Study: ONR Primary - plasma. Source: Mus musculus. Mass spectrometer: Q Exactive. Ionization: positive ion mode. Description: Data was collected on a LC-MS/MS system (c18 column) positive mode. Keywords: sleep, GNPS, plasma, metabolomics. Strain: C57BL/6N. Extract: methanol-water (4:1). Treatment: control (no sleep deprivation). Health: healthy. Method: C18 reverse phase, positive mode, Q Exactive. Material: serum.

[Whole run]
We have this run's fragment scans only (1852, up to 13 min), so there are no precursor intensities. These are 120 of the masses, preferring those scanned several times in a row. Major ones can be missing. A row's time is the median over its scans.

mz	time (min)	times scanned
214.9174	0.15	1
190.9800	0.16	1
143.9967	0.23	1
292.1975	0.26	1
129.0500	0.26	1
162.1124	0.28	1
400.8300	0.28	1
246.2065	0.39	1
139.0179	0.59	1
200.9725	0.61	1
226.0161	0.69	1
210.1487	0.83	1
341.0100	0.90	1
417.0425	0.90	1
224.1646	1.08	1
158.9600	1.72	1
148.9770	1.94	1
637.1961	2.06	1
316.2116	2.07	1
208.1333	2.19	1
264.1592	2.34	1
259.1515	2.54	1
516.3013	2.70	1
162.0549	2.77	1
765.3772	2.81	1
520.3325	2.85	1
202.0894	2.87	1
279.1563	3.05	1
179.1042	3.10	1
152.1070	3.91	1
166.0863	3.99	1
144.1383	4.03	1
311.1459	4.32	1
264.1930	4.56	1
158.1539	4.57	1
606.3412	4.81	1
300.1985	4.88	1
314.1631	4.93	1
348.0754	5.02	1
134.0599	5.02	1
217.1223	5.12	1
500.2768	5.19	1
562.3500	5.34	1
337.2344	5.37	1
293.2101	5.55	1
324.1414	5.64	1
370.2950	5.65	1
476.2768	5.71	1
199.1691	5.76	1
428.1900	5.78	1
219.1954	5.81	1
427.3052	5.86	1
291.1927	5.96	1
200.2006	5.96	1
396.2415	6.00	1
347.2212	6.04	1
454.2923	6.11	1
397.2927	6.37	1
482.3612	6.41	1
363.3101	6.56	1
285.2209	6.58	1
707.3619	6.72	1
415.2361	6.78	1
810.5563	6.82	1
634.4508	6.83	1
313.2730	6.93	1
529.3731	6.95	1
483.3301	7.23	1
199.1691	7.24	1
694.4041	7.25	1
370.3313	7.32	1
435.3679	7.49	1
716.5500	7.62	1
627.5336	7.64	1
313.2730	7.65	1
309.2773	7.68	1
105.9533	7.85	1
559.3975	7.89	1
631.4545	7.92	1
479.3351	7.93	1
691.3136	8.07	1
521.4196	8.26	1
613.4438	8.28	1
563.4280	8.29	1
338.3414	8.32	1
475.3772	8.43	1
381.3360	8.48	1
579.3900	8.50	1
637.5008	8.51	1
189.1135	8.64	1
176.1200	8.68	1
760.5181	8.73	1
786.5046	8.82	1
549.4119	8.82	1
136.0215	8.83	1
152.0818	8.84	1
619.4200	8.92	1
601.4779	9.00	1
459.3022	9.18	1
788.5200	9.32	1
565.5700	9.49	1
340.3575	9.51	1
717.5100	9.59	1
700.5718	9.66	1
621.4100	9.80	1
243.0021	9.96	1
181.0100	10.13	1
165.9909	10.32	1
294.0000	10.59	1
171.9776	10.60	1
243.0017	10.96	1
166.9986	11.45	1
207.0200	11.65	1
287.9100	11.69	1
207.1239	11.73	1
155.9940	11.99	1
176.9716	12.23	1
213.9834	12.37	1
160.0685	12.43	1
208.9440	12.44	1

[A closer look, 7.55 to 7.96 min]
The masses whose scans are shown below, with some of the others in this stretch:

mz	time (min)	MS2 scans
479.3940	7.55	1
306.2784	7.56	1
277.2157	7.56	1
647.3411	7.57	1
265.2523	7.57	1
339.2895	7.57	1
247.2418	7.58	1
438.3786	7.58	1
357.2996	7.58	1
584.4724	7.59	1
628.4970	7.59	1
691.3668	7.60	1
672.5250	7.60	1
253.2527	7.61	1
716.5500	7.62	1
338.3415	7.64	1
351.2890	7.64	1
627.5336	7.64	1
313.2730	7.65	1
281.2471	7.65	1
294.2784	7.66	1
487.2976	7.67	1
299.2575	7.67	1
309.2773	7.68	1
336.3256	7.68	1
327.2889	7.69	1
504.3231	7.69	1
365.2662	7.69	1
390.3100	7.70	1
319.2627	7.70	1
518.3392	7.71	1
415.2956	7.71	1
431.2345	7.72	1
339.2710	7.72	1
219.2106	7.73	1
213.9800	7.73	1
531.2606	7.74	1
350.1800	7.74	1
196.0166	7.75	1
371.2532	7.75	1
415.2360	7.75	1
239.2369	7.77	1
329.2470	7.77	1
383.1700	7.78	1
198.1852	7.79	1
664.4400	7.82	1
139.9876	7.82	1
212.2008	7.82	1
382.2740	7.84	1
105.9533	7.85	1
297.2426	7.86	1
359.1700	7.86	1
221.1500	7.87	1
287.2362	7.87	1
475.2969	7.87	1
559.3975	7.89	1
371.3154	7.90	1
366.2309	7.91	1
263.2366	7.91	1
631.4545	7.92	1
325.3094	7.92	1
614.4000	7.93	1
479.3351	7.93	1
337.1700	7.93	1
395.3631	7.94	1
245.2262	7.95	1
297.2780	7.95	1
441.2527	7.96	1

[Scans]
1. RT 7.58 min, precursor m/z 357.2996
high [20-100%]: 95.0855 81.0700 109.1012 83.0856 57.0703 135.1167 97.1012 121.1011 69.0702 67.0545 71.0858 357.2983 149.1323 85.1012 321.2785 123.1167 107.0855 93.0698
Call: Lipid MG 18:1 (C21H40O4, [M+H]+); chains and positions are not fixed.
Peaks:
- 57.0703 = C4H9+
- 67.0545 = C5H7+
- 69.0702 = C5H9+
- 71.0858 = C5H11+
- 81.0700 = C6H9+
- 83.0856 = C6H11+
- 85.1012 = C6H13+
- 93.0698 = C7H9+
- 95.0855 = C7H11+
- 97.1012 = C7H13+
- 107.0855 = C8H11+
- 109.1012 = C8H13+
- 121.1011 = C9H13+
- 123.1167 = C9H15+
- 135.1167 = C10H15+
- 149.1323 = C11H17+
- 321.2785 = C21H37O2+
- 357.2983 = precursor

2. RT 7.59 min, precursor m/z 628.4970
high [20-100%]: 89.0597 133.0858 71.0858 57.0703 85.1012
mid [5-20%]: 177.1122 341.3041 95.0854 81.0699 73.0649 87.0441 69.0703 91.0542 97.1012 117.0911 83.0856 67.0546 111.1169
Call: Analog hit: Polidocanol | CCCCCCCCCCCCOCCOCCOCCOCCOCCOCCOCCOCCOCCO | [M+NH4]+ | delta +28.0313 | +C2H4. So [M+NH4]+ of C32H66O10. The link is tentative.
Peaks:
- 57.0703 = C4H9+
- 69.0703 = C5H9+
- 71.0858 = C5H11+
- 73.0649 = C4H9O+
- 83.0856 = C6H11+
- 85.1012 = C6H13+
- 87.0441 = C4H7O2+
- 89.0597 = C4H9O2+
- 97.1012 = C7H13+
- 111.1169 = C8H15+
- 117.0911 = C6H13O2+
- 133.0858 = C6H13O3+
- 177.1122 = C8H17O4+

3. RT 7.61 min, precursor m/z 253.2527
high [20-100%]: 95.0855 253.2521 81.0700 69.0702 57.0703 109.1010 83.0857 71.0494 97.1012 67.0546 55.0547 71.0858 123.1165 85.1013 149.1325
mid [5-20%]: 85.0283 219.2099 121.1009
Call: The ion is C17H33O+.
Peaks:
- 55.0547 = C4H7+
- 57.0703 = C4H9+
- 67.0546 = C5H7+
- 69.0702 = C5H9+
- 71.0494 = C4H7O+
- 71.0858 = C5H11+
- 81.0700 = C6H9+
- 83.0857 = C6H11+
- 85.1013 = C6H13+
- 95.0855 = C7H11+
- 97.1012 = C7H13+
- 109.1010 = C8H13+
- 121.1009 = C9H13+
- 123.1165 = C9H15+
- 219.2099 = C16H27+
- 253.2521 = precursor

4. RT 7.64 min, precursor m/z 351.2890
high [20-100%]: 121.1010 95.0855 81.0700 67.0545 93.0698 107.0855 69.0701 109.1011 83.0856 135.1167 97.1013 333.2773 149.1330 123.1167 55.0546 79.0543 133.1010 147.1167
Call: The ion is C22H39O3+.
Peaks:
- 55.0546 = C4H7+
- 67.0545 = C5H7+
- 69.0701 = C5H9+
- 79.0543 = C6H7+
- 81.0700 = C6H9+
- 83.0856 = C6H11+
- 93.0698 = C7H9+
- 95.0855 = C7H11+
- 97.1013 = C7H13+
- 107.0855 = C8H11+
- 109.1011 = C8H13+
- 121.1010 = C9H13+
- 123.1167 = C9H15+
- 133.1010 = C10H13+
- 135.1167 = C10H15+
- 147.1167 = C11H15+
- 149.1330 = C11H17+

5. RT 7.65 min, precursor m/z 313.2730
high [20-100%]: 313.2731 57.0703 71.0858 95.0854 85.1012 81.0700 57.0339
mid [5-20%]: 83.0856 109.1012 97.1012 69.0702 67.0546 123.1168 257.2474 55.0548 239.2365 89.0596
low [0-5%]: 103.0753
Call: The ion is C19H37O3+. Class: Glycerolipids.
Peaks:
- 55.0548 = C4H7+
- 57.0339 = C3H5O+
- 57.0703 = C4H9+
- 67.0546 = C5H7+
- 69.0702 = C5H9+
- 71.0858 = C5H11+
- 81.0700 = C6H9+
- 83.0856 = C6H11+
- 85.1012 = C6H13+
- 95.0854 = C7H11+
- 97.1012 = C7H13+
- 103.0753 = C5H11O2+
- 109.1012 = C8H13+
- 123.1168 = C9H15+
- 239.2365 = C16H31O+
- 257.2474 = C16H33O2+
- 313.2731 = precursor

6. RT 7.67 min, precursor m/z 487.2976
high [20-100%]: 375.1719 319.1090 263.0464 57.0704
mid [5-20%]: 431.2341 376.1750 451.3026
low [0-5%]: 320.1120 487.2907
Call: Tentatively CC(C)(C)c1cc2c(c(C(C)(C)C)c1)OP(=O)(O)Oc1c(cc(C(C)(C)C)cc1C(C)(C)C)C2 (C29H43O4P, [M+H]+). Class: Organic phosphoric acids and derivatives.
Peaks:
- 57.0704 = C4H9+
- 263.0464 = C13H12O4P+
- 319.1090 = C17H20O4P+
- 375.1719 = C21H28O4P+
- 431.2341 = C25H36O4P+
Ranked candidates for C29H43O4P [M+H]+:
- 53% CC(C)(C)c1cc2c(c(C(C)(C)C)c1)OP(=O)(O)Oc1c(cc(C(C)(C)C)cc1C(C)(C)C)C2
- 4% CC(C)(C)c1ccc2c(C(C)(C)C)c1Cc1c(C(C)(C)C)ccc(c1C(C)(C)C)OP(=O)(O)O2
- 4% COP1(=O)Oc2c(cc(C(C)(C)C)cc2C(C)(C)C)-c2cc(C(C)(C)C)cc(C(C)(C)C)c2O1
- 4% CC(C)(C)c1cc2c(c(C(C)(C)C)c1)Cc1c(cc(C(C)(C)C)cc1C(C)(C)C)OP(=O)(O)O2
- 35% something else

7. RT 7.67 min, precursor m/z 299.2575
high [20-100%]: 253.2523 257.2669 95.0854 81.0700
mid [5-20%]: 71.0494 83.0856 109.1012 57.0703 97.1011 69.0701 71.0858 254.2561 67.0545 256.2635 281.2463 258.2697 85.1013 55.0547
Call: The ion is C18H35O3+.
Peaks:
- 55.0547 = C4H7+
- 57.0703 = C4H9+
- 67.0545 = C5H7+
- 69.0701 = C5H9+
- 71.0494 = C4H7O+
- 71.0858 = C5H11+
- 81.0700 = C6H9+
- 83.0856 = C6H11+
- 85.1013 = C6H13+
- 95.0854 = C7H11+
- 97.1011 = C7H13+
- 109.1012 = C8H13+
- 253.2523 = C17H33O+
Ranked candidates:
- 11% FA 18:1+1O, CCCCCCCCC1OC1CCCCCCCC(=O)O as [M+H]+
- 4% 6,7-dihydroxyoctadecanoic acid, CCCCCCCCCCCC(O)C(O)CCCCC(=O)O as [M+H-H2O]+
- 4% 2,12-dihydroxyoctadecanoic acid, CCCCCCC(O)CCCCCCCCCC(O)C(=O)O as [M+H-H2O]+
- 81% something else

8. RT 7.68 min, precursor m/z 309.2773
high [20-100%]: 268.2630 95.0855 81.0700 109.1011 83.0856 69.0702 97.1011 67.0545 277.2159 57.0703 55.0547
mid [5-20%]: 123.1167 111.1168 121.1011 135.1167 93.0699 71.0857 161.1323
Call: The ion is C20H37O2+. Class: Fatty Acyls.
Peaks:
- 55.0547 = C4H7+
- 57.0703 = C4H9+
- 67.0545 = C5H7+
- 69.0702 = C5H9+
- 71.0857 = C5H11+
- 81.0700 = C6H9+
- 83.0856 = C6H11+
- 93.0699 = C7H9+
- 95.0855 = C7H11+
- 97.1011 = C7H13+
- 109.1011 = C8H13+
- 111.1168 = C8H15+
- 121.1011 = C9H13+
- 123.1167 = C9H15+
- 135.1167 = C10H15+
- 161.1323 = C12H17+

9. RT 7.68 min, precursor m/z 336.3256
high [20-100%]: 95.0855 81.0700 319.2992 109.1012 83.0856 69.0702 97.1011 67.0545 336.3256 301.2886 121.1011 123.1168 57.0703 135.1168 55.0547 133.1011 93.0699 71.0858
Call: The ion is C22H42NO+.
Peaks:
- 55.0547 = C4H7+
- 57.0703 = C4H9+
- 67.0545 = C5H7+
- 69.0702 = C5H9+
- 71.0858 = C5H11+
- 81.0700 = C6H9+
- 83.0856 = C6H11+
- 93.0699 = C7H9+
- 95.0855 = C7H11+
- 97.1011 = C7H13+
- 109.1012 = C8H13+
- 121.1011 = C9H13+
- 123.1168 = C9H15+
- 133.1011 = C10H13+
- 135.1168 = C10H15+
- 301.2886 = C22H37+
- 319.2992 = C22H39O+
- 336.3256 = precursor

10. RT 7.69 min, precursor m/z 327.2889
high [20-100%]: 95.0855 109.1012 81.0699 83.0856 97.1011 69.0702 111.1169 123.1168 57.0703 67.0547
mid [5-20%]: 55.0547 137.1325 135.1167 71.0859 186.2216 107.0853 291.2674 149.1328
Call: The ion is C20H39O3+.
Peaks:
- 55.0547 = C4H7+
- 57.0703 = C4H9+
- 67.0547 = C5H7+
- 69.0702 = C5H9+
- 71.0859 = C5H11+
- 81.0699 = C6H9+
- 83.0856 = C6H11+
- 95.0855 = C7H11+
- 97.1011 = C7H13+
- 107.0853 = C8H11+
- 109.1012 = C8H13+
- 111.1169 = C8H15+
- 123.1168 = C9H15+
- 135.1167 = C10H15+
- 137.1325 = C10H17+
- 149.1328 = C11H17+
- 291.2674 = C20H35O+

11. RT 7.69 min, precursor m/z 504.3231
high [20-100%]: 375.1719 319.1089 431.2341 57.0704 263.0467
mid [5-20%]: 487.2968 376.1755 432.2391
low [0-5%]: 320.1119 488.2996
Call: Elutes with scan 6, and together they fit one molecule, C29H43O4P, as [M+H]+ there and [M+NH4]+ here. Tentatively CC(C)(C)c1cc2c(c(C(C)(C)C)c1)OP(=O)(O)Oc1c(cc(C(C)(C)C)cc1C(C)(C)C)C2 (C29H43O4P, [M+NH4]+).
Peaks:
- 57.0704 = C4H9+
- 263.0467 = C13H12O4P+
- 319.1089 = C17H20O4P+
- 375.1719 = C21H28O4P+
- 431.2341 = C25H36O4P+
- 487.2968 = C29H44O4P+
Ranked candidates for C29H43O4P [M+NH4]+:
- 62% CC(C)(C)c1cc2c(c(C(C)(C)C)c1)OP(=O)(O)Oc1c(cc(C(C)(C)C)cc1C(C)(C)C)C2
- 38% something else

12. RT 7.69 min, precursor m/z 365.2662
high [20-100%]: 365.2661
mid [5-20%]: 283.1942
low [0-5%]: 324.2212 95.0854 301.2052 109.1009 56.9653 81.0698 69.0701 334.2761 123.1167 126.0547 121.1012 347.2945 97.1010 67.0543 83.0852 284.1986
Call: The ion is C20H38NaO4+. Another ion of the same compound would help confirm this.

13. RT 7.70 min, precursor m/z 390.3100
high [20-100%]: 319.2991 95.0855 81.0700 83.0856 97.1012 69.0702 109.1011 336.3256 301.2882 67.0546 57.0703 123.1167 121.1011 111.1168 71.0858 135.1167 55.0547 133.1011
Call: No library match. No confident formula. Small ions: 135.1167 C10H15+, 133.1011 C10H13+, 123.1167 C9H15+, 121.1011 C9H13+, 111.1168 C8H15+, 109.1011 C8H13+, 97.1012 C7H13+, 95.0855 C7H11+, 83.0856 C6H11+, 81.0700 C6H9+, 71.0858 C5H11+, 69.0702 C5H9+, 67.0546 C5H7+, 57.0703 C4H9+, 55.0547 C4H7+.

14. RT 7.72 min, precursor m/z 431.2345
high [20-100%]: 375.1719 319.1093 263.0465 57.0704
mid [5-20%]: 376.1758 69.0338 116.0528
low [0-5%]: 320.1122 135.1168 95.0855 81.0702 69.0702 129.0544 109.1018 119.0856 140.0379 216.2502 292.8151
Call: Likely formula C25H35O4P ([M+H]+, ion C25H36O4P+).
Peaks:
- 57.0704 = C4H9+
- 69.0338 = C4H5O+
- 263.0465 = C13H12O4P+
- 319.1093 = C17H20O4P+
- 375.1719 = C21H28O4P+

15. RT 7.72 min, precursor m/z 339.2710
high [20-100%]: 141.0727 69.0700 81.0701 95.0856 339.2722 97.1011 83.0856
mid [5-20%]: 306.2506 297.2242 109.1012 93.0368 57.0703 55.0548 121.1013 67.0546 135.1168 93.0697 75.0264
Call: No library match. Formula candidates: C21H39OS+, score 0.78. Under C21H39OS+: fragment formulas: 297.2242 C18H33OS+, 141.0727 C8H13S+, 135.1168 C10H15+, 121.1013 C9H13+, 109.1012 C8H13+, 97.1011 C7H13+, 95.0856 C7H11+, 93.0697 C7H9+, 93.0368 C3H9OS+, 83.0856 C6H11+, 81.0701 C6H9+, 75.0264 C3H7S+, 69.0700 C5H9+, 67.0546 C5H7+, 57.0703 C4H9+, 55.0548 C4H7+. Losses from the precursor: C3H6 to 297.2242.

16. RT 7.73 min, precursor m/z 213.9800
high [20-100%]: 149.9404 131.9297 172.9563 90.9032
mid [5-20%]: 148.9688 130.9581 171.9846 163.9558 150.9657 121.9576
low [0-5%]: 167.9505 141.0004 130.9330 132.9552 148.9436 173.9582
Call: Reads as inorganic or metal-containing ion.

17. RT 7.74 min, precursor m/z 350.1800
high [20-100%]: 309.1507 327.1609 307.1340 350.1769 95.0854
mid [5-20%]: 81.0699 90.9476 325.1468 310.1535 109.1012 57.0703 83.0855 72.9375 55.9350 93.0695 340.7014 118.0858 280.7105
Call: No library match. No confident formula. Small ions: 118.0858 C5H12NO2+, 109.1012 C8H13+, 95.0854 C7H11+, 93.0695 C7H9+, 83.0855 C6H11+, 81.0699 C6H9+, 57.0703 C4H9+.

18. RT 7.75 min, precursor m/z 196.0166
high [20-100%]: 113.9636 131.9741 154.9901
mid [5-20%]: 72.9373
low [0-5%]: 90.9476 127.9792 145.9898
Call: Reads as inorganic or metal-containing ion.

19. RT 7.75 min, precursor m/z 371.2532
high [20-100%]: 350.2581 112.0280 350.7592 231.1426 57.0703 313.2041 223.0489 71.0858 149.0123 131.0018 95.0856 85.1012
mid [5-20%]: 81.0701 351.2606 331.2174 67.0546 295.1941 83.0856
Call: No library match. No confident formula. Small ions: 95.0856 C7H11+, 85.1012 C6H13+, 83.0856 C6H11+, 81.0701 C6H9+, 71.0858 C5H11+, 67.0546 C5H7+, 57.0703 C4H9+.

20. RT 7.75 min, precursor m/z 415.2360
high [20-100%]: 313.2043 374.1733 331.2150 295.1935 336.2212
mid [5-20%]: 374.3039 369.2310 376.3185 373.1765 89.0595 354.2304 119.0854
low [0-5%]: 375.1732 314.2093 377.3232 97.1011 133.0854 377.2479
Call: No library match. No confident formula. Losses from the precursor: CH2O2 to 369.2310. Small ions: 119.0854 C9H11+, 89.0595 C4H9O2+.

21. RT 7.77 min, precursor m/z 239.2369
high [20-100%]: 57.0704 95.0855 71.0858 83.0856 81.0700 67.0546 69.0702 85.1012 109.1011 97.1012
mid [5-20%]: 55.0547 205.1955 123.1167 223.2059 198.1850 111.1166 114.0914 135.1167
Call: The ion is C16H31O+. Class: Fatty Acyls.
Peaks:
- 55.0547 = C4H7+
- 57.0704 = C4H9+
- 67.0546 = C5H7+
- 69.0702 = C5H9+
- 71.0858 = C5H11+
- 81.0700 = C6H9+
- 83.0856 = C6H11+
- 85.1012 = C6H13+
- 95.0855 = C7H11+
- 97.1012 = C7H13+
- 109.1011 = C8H13+
- 111.1166 = C8H15+
- 123.1167 = C9H15+
- 205.1955 = C15H25+
- 223.2059 = C15H27O+

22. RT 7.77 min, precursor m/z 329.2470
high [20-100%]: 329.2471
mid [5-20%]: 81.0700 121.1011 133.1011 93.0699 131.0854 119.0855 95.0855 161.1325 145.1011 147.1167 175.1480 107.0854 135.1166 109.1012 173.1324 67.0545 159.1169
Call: The ion is C22H33O2+. Class: Fatty Acyls.
Peaks:
- 67.0545 = C5H7+
- 81.0700 = C6H9+
- 93.0699 = C7H9+
- 95.0855 = C7H11+
- 107.0854 = C8H11+
- 109.1012 = C8H13+
- 119.0855 = C9H11+
- 121.1011 = C9H13+
- 131.0854 = C10H11+
- 133.1011 = C10H13+
- 135.1166 = C10H15+
- 145.1011 = C11H13+
- 147.1167 = C11H15+
- 159.1169 = C12H15+
- 161.1325 = C12H17+
- 173.1324 = C13H17+
- 175.1480 = C13H19+
- 329.2471 = precursor

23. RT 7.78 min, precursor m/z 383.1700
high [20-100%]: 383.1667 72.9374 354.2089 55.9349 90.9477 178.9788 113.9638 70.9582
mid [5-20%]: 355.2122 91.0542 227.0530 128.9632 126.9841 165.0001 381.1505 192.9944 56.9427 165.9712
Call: Reads as iron adduct ion (FeC13H33N3O6+). This scan alone may not settle the call.

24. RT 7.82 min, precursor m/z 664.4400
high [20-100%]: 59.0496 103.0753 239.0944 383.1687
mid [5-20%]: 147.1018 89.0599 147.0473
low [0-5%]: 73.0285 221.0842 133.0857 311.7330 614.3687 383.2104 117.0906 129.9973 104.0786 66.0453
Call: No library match. Formula candidates: C37H62NO9+, score 0.22. Small ions: 147.1018 C7H15O3+, 103.0753 C5H11O2+, 89.0599 C4H9O2+, 59.0496 C3H7O+. Possible markers: 89.0599 (polyethylene glycol unit).

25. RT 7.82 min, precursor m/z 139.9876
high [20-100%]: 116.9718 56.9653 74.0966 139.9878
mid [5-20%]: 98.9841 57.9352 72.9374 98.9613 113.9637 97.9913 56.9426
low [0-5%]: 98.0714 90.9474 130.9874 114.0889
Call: Reads as inorganic or metal-containing ion.

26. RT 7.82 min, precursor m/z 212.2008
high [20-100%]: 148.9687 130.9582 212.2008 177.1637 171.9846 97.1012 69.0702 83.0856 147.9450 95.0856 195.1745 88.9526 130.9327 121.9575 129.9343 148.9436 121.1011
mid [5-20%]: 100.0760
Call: The ion is C13H26NO+. This scan alone may not settle the call.
Peaks:
- 69.0702 = C5H9+
- 83.0856 = C6H11+
- 95.0856 = C7H11+
- 97.1012 = C7H13+
- 100.0760 = C5H10NO+
- 177.1637 = C13H21+
- 195.1745 = C13H23O+
- 212.2008 = precursor

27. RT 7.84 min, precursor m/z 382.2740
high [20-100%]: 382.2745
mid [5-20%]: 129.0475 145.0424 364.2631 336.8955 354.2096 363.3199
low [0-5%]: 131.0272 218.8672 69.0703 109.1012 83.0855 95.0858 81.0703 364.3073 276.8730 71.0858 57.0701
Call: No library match. No confident formula. Losses from the precursor: H2O to 364.2631. Small ions: 109.1012 C8H13+, 95.0858 C7H11+, 83.0855 C6H11+, 81.0703 C6H9+, 71.0858 C5H11+, 69.0703 C5H9+, 57.0701 C4H9+.

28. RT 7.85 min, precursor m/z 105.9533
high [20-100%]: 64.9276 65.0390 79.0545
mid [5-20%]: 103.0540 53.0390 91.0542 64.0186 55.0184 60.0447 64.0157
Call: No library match. No confident formula.

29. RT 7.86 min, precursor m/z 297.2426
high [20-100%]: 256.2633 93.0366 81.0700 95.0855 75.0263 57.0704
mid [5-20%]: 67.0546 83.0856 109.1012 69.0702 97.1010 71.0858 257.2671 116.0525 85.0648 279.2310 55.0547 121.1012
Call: The ion is C18H33O3+.
Peaks:
- 55.0547 = C4H7+
- 57.0704 = C4H9+
- 67.0546 = C5H7+
- 69.0702 = C5H9+
- 71.0858 = C5H11+
- 81.0700 = C6H9+
- 83.0856 = C6H11+
- 85.0648 = C5H9O+
- 95.0855 = C7H11+
- 97.1010 = C7H13+
- 109.1012 = C8H13+
- 121.1012 = C9H13+
- 279.2310 = C18H31O2+

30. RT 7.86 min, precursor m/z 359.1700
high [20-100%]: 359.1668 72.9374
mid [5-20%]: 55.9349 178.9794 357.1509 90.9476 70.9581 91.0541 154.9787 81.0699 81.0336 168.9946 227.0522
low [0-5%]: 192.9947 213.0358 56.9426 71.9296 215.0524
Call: Reads as iron adduct ion (FeC17H35O2S+).

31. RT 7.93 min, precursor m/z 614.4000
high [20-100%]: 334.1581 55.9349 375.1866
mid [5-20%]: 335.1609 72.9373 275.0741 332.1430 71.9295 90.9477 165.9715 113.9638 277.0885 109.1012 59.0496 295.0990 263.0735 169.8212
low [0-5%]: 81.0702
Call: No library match. No confident formula. Small ions: 109.1012 C8H13+, 59.0496 C3H7O+.

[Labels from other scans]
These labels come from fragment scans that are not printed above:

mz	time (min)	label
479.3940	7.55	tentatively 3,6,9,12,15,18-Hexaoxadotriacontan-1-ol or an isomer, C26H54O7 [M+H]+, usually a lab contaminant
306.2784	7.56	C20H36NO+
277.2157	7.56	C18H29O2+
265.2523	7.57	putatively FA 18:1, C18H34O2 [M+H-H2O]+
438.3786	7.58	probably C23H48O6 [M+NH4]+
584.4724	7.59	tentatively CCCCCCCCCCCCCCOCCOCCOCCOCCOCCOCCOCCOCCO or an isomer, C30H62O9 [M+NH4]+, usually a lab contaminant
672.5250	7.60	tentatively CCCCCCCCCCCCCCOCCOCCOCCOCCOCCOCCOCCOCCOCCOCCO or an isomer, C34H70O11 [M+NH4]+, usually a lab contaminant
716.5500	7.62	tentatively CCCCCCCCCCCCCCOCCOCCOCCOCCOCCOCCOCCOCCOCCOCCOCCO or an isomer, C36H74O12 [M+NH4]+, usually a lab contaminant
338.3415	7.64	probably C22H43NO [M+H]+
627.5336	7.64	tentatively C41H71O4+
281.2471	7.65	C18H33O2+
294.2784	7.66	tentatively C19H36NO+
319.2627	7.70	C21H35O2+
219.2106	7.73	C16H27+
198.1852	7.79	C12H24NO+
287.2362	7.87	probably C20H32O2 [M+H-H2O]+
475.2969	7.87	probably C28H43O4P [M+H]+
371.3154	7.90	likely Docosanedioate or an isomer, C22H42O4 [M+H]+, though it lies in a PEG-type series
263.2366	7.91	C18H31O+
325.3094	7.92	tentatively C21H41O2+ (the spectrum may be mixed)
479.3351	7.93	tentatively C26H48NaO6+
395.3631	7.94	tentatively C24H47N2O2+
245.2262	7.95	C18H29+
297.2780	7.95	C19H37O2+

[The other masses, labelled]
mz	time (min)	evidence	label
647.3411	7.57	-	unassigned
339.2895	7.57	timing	probably [M+H-H2O]+ of the molecule that gives 357.2996 (MG 18:1)
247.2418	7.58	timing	probably [M+H-2H2O]+ of the molecule that gives 265.2523 (putatively FA 18:1)
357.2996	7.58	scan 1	MG 18:1, C21H40O4 [M+H]+
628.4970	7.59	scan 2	probably C32H66O10 [M+NH4]+, in a PEG-type series, so probably a contaminant
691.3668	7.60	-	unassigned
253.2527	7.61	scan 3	C17H33O+
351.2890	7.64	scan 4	C22H39O3+
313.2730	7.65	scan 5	C19H37O3+
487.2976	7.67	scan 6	tentatively CC(C)(C)c1cc2c(c(C(C)(C)C)c1)OP(=O)(O)Oc1c(cc(C(C)(C)C)cc1C(C)(C)C)C2, C29H43O4P [M+H]+, usually a lab contaminant
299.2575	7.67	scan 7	C18H35O3+
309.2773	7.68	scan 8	C20H37O2+
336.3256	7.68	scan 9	C22H42NO+
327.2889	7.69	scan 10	C20H39O3+, in a PEG-type series, so probably a contaminant
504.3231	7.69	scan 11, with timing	probably [M+NH4]+ of the molecule that gives 487.2976 (C29H43O4P), usually a lab contaminant
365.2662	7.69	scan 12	probably C20H38NaO4+
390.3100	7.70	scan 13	unassigned
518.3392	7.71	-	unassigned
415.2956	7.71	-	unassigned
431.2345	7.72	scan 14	probably C25H35O4P [M+H]+
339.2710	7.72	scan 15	unassigned
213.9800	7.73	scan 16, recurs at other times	probably an inorganic or metal-containing ion (perhaps background, or a peak's tail)
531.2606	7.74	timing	probably [M+2Na-H]+ of the molecule that gives 487.2976 (C29H43O4P), usually a lab contaminant
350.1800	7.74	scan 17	unassigned
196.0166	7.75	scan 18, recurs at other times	probably an inorganic or metal-containing ion (perhaps background, or a peak's tail)
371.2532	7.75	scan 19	unassigned
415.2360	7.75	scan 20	unassigned
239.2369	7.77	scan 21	C16H31O+, in a PEG-type series, so probably a contaminant
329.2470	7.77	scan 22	C22H33O2+
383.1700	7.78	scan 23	probably an iron adduct ion
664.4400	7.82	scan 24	unassigned
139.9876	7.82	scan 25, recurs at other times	probably an inorganic or metal-containing ion (perhaps background, or a peak's tail)
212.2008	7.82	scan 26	probably C13H26NO+
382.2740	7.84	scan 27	unassigned
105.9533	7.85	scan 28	unassigned
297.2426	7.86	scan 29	C18H33O3+
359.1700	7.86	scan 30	probably an iron adduct ion
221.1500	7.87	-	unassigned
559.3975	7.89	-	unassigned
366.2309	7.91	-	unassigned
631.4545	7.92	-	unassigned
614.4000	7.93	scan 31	unassigned
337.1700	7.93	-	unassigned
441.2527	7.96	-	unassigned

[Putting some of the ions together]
- At 7.57 min, 2 masses probably come from one molecule, putatively FA 18:1 (C18H34O2): 265.2523 [M+H-H2O]+ and 247.2418 [M+H-2H2O]+.
- At 7.58 min, 2 masses probably come from one molecule, MG 18:1 (C21H40O4): 357.2996 [M+H]+ and 339.2895 [M+H-H2O]+.
- At 7.67 min, 3 masses probably come from one molecule, tentatively CC(C)(C)c1cc2c(c(C(C)(C)C)c1)OP(=O)(O)Oc1c(cc(C(C)(C)C)cc1C(C)(C)C)C2 (C29H43O4P), usually a lab contaminant: 487.2976 [M+H]+, 504.3231 [M+NH4]+ and 531.2606 [M+2Na-H]+.